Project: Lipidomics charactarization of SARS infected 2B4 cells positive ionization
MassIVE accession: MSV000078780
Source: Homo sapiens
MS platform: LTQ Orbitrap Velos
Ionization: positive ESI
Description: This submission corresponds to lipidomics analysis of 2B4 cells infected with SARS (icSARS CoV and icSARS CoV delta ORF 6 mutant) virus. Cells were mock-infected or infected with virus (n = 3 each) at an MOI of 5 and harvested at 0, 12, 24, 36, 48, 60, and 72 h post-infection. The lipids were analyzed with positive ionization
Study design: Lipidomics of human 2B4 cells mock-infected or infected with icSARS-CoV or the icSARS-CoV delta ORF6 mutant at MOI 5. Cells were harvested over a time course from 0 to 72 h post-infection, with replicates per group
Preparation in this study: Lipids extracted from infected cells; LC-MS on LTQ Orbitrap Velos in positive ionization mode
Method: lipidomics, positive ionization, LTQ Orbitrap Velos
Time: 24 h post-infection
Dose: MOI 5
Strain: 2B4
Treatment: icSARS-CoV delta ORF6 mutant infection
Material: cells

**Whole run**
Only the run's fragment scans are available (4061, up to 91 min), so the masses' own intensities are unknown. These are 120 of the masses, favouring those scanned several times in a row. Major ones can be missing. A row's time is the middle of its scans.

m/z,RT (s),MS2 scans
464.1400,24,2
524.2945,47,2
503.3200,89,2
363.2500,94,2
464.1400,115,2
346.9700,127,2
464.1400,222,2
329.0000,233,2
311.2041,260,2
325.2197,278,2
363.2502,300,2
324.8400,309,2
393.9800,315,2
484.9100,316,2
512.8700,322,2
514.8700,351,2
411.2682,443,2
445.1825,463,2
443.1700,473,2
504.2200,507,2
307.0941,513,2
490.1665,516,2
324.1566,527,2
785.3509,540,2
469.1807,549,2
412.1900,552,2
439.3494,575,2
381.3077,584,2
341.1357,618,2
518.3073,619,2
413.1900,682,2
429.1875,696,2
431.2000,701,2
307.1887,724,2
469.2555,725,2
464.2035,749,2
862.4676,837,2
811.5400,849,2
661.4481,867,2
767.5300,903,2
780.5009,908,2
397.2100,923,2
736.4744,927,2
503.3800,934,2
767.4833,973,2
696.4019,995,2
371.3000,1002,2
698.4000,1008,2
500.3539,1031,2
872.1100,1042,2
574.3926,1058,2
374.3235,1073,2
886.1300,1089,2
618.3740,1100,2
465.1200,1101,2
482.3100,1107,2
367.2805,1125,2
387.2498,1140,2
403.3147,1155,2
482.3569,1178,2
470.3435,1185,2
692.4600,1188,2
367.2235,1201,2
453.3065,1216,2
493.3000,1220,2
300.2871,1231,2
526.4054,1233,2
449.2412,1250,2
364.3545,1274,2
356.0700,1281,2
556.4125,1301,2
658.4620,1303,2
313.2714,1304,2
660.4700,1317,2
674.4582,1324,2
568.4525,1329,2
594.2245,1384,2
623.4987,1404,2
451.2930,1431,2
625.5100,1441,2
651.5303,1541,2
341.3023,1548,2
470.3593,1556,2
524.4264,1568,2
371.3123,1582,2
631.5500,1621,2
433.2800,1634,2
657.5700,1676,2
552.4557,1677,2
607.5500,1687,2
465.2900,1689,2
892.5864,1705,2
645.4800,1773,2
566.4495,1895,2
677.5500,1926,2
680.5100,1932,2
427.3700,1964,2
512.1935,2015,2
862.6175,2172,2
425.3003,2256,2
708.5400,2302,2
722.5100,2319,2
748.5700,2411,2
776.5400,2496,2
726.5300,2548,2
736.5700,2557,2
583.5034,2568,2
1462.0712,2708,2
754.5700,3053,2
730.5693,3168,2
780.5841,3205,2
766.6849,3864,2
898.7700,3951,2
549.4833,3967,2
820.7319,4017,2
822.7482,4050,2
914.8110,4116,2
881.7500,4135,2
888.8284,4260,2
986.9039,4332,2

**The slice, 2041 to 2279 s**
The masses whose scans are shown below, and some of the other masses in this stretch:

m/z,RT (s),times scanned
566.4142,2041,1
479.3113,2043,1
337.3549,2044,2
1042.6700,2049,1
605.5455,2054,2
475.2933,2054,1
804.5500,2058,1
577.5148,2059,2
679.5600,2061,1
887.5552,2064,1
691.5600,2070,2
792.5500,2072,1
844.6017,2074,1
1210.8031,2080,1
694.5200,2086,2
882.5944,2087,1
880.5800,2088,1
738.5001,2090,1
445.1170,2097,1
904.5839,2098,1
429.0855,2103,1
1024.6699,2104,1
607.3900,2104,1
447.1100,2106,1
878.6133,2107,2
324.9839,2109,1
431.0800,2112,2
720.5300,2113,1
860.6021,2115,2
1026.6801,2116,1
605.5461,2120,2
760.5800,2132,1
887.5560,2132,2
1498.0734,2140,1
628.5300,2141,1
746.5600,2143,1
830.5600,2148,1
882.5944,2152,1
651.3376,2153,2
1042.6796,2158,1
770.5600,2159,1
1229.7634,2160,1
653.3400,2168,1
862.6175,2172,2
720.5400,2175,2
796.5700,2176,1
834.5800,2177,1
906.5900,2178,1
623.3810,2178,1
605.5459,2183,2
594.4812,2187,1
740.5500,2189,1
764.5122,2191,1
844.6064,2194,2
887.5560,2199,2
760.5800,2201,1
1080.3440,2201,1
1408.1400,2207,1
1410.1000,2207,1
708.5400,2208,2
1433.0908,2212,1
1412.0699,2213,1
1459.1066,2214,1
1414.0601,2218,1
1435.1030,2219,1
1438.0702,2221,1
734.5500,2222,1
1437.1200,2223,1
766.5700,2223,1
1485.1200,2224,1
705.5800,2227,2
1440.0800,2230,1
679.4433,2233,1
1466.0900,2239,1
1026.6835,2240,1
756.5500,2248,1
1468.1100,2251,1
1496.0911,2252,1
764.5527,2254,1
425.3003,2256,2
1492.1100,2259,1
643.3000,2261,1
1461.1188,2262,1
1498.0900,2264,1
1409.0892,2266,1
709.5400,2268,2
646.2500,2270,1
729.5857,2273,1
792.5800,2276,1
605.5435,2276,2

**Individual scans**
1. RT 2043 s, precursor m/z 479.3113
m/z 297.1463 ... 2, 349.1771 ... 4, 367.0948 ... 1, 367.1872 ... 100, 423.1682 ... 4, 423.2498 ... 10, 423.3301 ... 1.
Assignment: Tentative composition C31H43O4+.
Annotated peaks: 349.1771 C23H25O3+ | 367.1872 C23H27O4+ | 423.2498 C27H35O4+ (loss of C4H8)

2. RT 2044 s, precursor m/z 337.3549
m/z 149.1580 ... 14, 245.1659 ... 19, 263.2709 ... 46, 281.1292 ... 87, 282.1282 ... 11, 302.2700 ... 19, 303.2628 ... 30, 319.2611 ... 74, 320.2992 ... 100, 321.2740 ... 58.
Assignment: Tentative composition C22H45N2+. Some main peaks are unassigned, so the spectrum may be mixed.

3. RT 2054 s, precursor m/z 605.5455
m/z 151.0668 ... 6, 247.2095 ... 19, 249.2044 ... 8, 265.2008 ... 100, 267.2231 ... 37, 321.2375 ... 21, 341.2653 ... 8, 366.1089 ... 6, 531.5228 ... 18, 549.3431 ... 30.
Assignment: Ion formula C39H73O4+; adduct and structure open. This scan alone may not settle the call.

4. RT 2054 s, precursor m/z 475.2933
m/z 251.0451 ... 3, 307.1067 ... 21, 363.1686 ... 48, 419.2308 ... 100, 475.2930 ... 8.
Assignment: Tentatively bis(2,4-ditert-butylphenyl) hydrogen phosphate, CC(C)(C)c1ccc(OP(=O)(O)Oc2ccc(C(C)(C)C)cc2C(C)(C)C)c(C(C)(C)C)c1 (C28H43O4P, [M+H]+). Likely class: Organic phosphoric acids and derivatives. This scan alone may not settle the call.
Structure candidates for C28H43O4P [M+H]+, most likely first: bis(2,4-ditert-butylphenyl) hydrogen phosphate, CC(C)(C)c1ccc(OP(=O)(O)Oc2ccc(C(C)(C)C)cc2C(C)(C)C)c(C(C)(C)C)c1 54% | none of these 46%
Annotated peaks: 307.1067 C16H20O4P+ | 363.1686 C20H28O4P+ | 419.2308 C24H36O4P+ (loss of C4H8) | 475.2930 C28H44O4P+ (precursor)

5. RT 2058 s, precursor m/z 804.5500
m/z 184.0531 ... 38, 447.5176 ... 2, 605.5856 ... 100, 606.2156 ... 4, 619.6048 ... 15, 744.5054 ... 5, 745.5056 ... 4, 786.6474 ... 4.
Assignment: A weak lead: PC 38:7, C46H78NO8P, [M+H]+. This scan alone may not settle the call.
Annotated peaks: 605.5856 C43H75N+•

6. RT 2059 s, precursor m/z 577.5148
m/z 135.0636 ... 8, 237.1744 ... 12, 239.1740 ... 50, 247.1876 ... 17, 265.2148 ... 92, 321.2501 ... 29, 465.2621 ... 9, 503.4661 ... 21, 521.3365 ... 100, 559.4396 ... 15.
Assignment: Ion formula C37H69O4+; adduct and structure open. This scan alone may not settle the call.

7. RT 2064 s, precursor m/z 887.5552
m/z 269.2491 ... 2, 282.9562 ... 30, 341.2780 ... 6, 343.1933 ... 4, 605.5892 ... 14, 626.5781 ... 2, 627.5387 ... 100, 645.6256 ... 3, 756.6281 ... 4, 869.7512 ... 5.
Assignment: Tentative composition C47H84O13P+. This scan alone may not settle the call.

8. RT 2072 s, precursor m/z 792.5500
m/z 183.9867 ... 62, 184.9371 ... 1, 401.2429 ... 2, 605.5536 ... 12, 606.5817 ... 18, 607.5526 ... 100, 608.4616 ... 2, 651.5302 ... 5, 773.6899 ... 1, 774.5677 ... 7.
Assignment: Tentative composition C45H79NO8P+. This scan alone may not settle the call.
Annotated peaks: 651.5302 C43H71O4+

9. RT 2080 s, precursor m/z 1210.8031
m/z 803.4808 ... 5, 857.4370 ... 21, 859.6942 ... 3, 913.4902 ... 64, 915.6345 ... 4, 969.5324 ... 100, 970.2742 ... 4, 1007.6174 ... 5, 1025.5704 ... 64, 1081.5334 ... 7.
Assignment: Tentative composition C61H109N11NaO12+. This scan alone may not settle the call.
Structure candidates for C61H109N11O12 [M+Na]+, most likely first: Cyclosporin B, CC=CCC(C)C(O)C1C(=O)NC(C)C(=O)N(C)CC(=O)N(C)C(CC(C)C)C(=O)NC(C(C)C)C(=O)N(C)C(CC(C)C)C(=O)NC(C)C(=O)NC(C)C(=O)N(C)C(CC(C)C)C(=O)N(C)C(CC(C)C)C(=O)N(C)C(C(C)C)C(=O)N1C 4% | Cyclosporin E, CC=CCC(C)C(O)C1C(=O)NC(CC)C(=O)N(C)CC(=O)N(C)C(CC(C)C)C(=O)NC(C(C)C)C(=O)N(C)C(CC(C)C)C(=O)NC(C)C(=O)NC(C)C(=O)N(C)C(CC(C)C)C(=O)N(C)C(CC(C)C)C(=O)NC(C(C)C)C(=O)N1C 4% | cyclosporin A metabolite M21, CC=CCC(C)C(O)C1C(=O)NC(CC)C(=O)N(C)CC(=O)NC(CC(C)C)C(=O)NC(C(C)C)C(=O)N(C)C(CC(C)C)C(=O)NC(C)C(=O)NC(C)C(=O)N(C)C(CC(C)C)C(=O)N(C)C(CC(C)C)C(=O)N(C)C(C(C)C)C(=O)N1C 3% | none of these 89%
Annotated peaks: 913.4902 C41H68N11NaO11+• | 969.5324 C45H74N10NaO12+ | 1007.6174 C50H84N10NaO10+

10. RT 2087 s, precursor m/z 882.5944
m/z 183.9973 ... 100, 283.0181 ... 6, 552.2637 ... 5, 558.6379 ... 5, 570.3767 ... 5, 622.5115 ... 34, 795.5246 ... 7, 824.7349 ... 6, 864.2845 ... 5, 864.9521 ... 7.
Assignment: Tentative composition C52H85NO8P+. This scan alone may not settle the call. Some main peaks are unassigned, so the spectrum may be mixed.

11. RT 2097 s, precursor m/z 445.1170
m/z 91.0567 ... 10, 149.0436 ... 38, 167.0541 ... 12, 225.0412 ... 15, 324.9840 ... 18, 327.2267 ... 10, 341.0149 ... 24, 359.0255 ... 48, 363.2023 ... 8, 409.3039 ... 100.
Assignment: Likely siloxane background ion.

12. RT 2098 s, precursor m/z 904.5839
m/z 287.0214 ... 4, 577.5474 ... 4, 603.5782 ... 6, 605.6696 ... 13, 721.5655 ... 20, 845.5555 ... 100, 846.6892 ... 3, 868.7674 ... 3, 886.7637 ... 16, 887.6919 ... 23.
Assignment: Tentative composition C47H87NO13P+. This scan alone may not settle the call.

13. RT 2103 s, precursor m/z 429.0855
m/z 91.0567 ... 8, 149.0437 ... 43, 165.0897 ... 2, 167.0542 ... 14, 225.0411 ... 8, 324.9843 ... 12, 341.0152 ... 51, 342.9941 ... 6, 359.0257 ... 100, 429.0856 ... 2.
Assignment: Likely siloxane background ion.

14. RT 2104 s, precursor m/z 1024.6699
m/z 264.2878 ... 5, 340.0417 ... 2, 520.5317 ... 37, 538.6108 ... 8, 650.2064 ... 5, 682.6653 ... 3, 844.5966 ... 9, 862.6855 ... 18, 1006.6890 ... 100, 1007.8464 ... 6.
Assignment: Tentative composition C52H98NO18+. This scan alone may not settle the call. Some main peaks are unassigned, so the spectrum may be mixed.

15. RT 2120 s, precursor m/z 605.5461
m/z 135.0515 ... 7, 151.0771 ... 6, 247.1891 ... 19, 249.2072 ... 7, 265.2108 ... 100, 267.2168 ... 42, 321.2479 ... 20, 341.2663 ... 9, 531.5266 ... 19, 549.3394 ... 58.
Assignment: Tentative composition C39H73O4+. This scan alone may not settle the call.

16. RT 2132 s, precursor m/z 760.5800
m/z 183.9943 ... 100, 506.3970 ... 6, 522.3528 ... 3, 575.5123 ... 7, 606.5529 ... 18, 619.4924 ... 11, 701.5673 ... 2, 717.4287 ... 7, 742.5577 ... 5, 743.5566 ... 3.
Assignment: A weak lead: PC 34:1, C42H82NO8P, [M+H]+. This scan alone may not settle the call.
Annotated peaks: 606.5529 C35H77NO4P+

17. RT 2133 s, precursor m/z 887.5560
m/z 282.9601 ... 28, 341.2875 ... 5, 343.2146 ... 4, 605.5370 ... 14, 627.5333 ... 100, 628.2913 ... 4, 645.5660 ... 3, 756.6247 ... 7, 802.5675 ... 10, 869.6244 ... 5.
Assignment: Ion formula C45H85NaO13P+; adduct and structure open. This scan alone may not settle the call.

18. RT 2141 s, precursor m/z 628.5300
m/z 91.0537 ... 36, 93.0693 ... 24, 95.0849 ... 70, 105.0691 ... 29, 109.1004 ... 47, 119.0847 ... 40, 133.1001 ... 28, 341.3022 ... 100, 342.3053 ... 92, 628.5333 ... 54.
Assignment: Tentative composition C41H71O4+.

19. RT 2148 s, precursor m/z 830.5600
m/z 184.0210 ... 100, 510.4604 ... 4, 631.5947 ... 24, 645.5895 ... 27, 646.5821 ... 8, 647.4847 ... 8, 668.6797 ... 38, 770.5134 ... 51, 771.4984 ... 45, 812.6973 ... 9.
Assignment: Tentative composition C46H82NNaO8P+.

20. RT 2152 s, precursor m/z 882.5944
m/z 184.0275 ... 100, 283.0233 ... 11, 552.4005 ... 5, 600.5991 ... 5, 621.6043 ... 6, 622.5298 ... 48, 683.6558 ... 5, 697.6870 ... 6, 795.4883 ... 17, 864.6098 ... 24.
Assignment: C52H85NO8P+; most likely C52H84NO8P as [M+H]+. No structure assigned. Likely class: Glycerophospholipids.
Annotated peaks: 184.0275 C8H9O3P+• | 795.4883 C47H72O8P+ (loss of C5H13N)

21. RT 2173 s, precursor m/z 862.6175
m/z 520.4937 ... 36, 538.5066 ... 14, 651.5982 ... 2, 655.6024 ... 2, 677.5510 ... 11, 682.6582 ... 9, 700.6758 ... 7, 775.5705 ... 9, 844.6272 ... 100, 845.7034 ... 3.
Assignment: Tentative composition C46H88NO13+. This scan alone may not settle the call. Some main peaks are unassigned, so the spectrum may be mixed.

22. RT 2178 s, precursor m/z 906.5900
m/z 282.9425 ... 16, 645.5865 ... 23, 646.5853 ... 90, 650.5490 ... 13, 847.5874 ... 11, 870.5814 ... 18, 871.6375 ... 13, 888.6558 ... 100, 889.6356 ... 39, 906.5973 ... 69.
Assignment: Tentative composition C47H87NO13P+. The selected precursor is its M+2 isotope peak.

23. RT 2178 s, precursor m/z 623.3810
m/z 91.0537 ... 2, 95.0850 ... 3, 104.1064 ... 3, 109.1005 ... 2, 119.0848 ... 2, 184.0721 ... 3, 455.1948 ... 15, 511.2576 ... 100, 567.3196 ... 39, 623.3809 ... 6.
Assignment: Mass differences fit C4H8 to 567.3196. Tentative formulas, best first: C28H55N4O11+ 0.09.

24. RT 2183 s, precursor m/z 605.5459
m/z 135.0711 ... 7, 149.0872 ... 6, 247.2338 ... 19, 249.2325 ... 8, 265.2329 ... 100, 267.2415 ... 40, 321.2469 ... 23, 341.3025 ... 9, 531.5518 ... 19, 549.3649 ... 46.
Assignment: Tentative composition C39H73O4+.

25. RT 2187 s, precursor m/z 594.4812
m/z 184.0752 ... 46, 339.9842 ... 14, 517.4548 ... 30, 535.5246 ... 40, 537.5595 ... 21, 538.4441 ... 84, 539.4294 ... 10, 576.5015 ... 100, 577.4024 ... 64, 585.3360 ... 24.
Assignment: Tentative composition C32H69NO6P+.

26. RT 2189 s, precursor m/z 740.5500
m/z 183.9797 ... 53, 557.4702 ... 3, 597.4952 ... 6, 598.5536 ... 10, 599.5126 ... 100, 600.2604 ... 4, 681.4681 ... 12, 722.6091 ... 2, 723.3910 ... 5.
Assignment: Tentative composition C42H79NO7P+. Likely class: Glycerophospholipids.
Annotated peaks: 597.4952 C36H70O4P+ | 598.5536 C40H72NO2+ | 599.5126 C36H72O4P+

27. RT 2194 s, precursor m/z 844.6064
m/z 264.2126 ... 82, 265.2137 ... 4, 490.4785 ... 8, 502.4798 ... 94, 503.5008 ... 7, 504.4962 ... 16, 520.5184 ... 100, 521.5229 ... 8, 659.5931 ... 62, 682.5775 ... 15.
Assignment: Likely the lipid Hex2Cer 34:1;O2 (C46H87NO13, [M+H-H2O]+). This scan alone may not settle the call.
Annotated peaks: 502.4798 C30H64NO4+ | 659.5931 C43H79O4+

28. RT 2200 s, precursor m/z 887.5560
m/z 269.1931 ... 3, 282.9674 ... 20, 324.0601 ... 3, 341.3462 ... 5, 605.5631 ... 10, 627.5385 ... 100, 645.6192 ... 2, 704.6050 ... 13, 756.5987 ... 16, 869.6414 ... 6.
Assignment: Tentative composition C47H84O13P+. This scan alone may not settle the call.

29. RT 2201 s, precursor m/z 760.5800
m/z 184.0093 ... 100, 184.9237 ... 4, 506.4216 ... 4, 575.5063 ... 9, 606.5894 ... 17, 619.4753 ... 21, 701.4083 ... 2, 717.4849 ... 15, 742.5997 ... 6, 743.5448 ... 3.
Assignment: Tentative composition C42H83NO8P+. This scan alone may not settle the call.

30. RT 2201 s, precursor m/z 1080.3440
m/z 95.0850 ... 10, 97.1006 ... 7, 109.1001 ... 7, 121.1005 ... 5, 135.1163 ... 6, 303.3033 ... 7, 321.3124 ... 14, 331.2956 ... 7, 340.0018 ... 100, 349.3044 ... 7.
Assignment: By mass alone: 135.1163 C10H15+, 121.1005 C9H13+, 109.1001 C8H13+, 97.1006 C7H13+, 95.0850 C7H11+.

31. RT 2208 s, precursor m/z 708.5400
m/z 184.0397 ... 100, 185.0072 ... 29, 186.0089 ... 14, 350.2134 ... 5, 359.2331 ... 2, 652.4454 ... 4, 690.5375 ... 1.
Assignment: Tentative formulas, best first: C38H80NO6P2+ 0.29.

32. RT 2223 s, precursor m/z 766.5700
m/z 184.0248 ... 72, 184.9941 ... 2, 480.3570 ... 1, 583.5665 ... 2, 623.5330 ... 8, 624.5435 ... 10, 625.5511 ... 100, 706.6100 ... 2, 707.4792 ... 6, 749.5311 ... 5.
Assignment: Tentative composition C44H81NO7P+. This scan alone may not settle the call.
Annotated peaks: 624.5435 C38H75NO3P+ | 625.5511 C42H73O3+

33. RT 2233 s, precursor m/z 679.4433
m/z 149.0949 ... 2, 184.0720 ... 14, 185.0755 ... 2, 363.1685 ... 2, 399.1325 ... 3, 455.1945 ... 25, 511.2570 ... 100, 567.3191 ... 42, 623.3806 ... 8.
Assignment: C42H64O5P+; most likely C42H63O5P as [M+H]+. No structure assigned. Likely class: Organic phosphoric acids and derivatives.
Annotated peaks: 455.1945 C26H32O5P+ | 511.2570 C30H40O5P+ | 567.3191 C34H48O5P+ | 623.3806 C38H56O5P+ (loss of C4H8)

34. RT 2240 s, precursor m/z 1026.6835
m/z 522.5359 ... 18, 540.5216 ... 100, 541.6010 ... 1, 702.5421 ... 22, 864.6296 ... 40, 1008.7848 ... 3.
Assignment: Tentative composition C52H100NO18+. This scan alone may not settle the call. Some main peaks are unassigned, so the spectrum may be mixed.

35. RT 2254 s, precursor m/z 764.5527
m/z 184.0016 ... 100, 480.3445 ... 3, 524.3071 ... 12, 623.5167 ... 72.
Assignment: A weak lead: PC 36:4, C44H80NO8P, [M+H-H2O]+. This scan alone may not settle the call.

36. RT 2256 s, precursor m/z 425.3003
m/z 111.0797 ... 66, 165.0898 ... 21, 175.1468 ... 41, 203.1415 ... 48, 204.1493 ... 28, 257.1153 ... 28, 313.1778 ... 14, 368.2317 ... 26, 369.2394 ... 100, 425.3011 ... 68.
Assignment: Mass differences fit C4H8 to 369.2394. Tentative formulas, best first: C28H41O3+ 0.87. If C28H41O3+: assigned product ions: 369.2394 C24H33O3+, 313.1778 C20H25O3+, 257.1153 C16H17O3+, 203.1415 C14H19O+, 175.1468 C13H19+, 165.0898 C10H13O2+, 111.0797 C7H11O+.

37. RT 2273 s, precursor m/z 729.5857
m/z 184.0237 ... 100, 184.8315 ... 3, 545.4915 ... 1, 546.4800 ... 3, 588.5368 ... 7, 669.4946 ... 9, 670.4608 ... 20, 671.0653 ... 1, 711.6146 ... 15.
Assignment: Likely the lipid SM 36:2;O2 (C41H81N2O6P, [M+H]+). This scan alone may not settle the call.

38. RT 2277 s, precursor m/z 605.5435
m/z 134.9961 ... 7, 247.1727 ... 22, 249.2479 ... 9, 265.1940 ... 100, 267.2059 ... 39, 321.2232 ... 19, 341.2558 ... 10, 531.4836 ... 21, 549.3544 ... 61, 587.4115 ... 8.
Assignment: Ion formula C39H73O4+; adduct and structure open. This scan alone may not settle the call.

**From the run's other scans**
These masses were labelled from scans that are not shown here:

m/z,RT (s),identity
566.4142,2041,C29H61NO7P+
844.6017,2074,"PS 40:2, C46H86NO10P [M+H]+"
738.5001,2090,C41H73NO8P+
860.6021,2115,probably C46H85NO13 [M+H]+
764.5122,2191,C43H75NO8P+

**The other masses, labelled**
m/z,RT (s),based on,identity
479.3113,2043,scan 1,tentatively C31H43O4+
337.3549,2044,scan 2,tentatively C22H45N2+ (the spectrum may be mixed)
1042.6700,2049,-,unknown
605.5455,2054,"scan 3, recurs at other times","probably C39H73O4+ (perhaps background, or a peak's tail)"
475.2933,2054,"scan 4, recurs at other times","tentatively bis(2,4-ditert-butylphenyl) hydrogen phosphate, C28H43O4P [M+H]+, usually a lab contaminant (perhaps background, or a peak's tail)"
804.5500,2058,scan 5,"tentatively PC 38:7, C46H78NO8P [M+H]+"
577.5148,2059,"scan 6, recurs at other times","probably C37H69O4+ (perhaps background, or a peak's tail)"
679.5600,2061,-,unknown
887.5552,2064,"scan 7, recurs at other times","tentatively C47H84O13P+ (perhaps background, or a peak's tail)"
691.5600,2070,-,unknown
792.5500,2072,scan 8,tentatively C45H79NO8P+
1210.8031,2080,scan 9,tentatively C61H109N11NaO12+
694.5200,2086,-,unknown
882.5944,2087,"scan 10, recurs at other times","tentatively C52H85NO8P+ (the spectrum may be mixed) (perhaps background, or a peak's tail)"
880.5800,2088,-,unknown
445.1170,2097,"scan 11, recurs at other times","probably a siloxane background ion (perhaps background, or a peak's tail)"
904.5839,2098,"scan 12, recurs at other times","tentatively C47H87NO13P+ (perhaps background, or a peak's tail)"
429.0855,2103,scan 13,probably a siloxane background ion
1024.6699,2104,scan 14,tentatively C52H98NO18+ (the spectrum may be mixed)
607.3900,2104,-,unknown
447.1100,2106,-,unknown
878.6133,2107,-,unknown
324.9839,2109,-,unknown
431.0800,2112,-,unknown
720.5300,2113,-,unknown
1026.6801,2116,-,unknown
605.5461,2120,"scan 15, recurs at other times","tentatively C39H73O4+ (perhaps background, or a peak's tail)"
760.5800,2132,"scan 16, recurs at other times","tentatively PC 34:1, C42H82NO8P [M+H]+ (perhaps background, or a peak's tail)"
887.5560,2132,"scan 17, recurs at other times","probably C45H85NaO13P+ (perhaps background, or a peak's tail)"
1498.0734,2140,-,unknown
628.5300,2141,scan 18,perhaps an isotope peak of C41H71O4+
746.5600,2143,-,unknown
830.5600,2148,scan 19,tentatively C46H82NNaO8P+
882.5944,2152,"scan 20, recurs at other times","probably C52H84NO8P [M+H]+ (perhaps background, or a peak's tail)"
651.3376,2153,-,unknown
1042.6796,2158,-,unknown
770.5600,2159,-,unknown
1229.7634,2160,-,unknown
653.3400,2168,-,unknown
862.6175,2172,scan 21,tentatively C46H88NO13+ (the spectrum may be mixed)
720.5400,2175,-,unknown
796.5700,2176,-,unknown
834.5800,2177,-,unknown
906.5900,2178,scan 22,perhaps an isotope peak of C47H87NO13P+
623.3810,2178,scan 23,unknown
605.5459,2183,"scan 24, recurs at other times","tentatively C39H73O4+ (perhaps background, or a peak's tail)"
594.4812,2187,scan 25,tentatively C32H69NO6P+
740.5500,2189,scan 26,tentatively C42H79NO7P+
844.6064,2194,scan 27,"likely Hex2Cer 34:1;O2, C46H87NO13 [M+H-H2O]+"
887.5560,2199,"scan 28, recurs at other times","tentatively C47H84O13P+ (perhaps background, or a peak's tail)"
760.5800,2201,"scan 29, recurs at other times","tentatively C42H83NO8P+ (perhaps background, or a peak's tail)"
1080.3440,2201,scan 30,unknown
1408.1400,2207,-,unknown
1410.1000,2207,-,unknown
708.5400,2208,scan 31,unknown
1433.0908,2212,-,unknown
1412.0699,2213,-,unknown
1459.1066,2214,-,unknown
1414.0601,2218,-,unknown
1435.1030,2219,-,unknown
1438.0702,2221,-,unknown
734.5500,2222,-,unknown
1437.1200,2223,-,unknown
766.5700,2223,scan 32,tentatively C44H81NO7P+
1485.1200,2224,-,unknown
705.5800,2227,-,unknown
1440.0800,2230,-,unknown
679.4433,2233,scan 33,probably C42H63O5P [M+H]+
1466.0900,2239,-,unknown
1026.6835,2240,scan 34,tentatively C52H100NO18+ (the spectrum may be mixed)
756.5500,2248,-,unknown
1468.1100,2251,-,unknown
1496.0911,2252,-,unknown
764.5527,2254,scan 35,"tentatively PC 36:4, C44H80NO8P [M+H-H2O]+"
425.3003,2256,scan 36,unknown
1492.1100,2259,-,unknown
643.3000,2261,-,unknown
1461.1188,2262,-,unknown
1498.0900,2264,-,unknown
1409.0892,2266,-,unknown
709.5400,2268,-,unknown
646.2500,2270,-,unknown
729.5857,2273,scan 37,"likely SM 36:2;O2, C41H81N2O6P [M+H]+"
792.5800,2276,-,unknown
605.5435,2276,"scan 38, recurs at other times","probably C39H73O4+ (perhaps background, or a peak's tail)"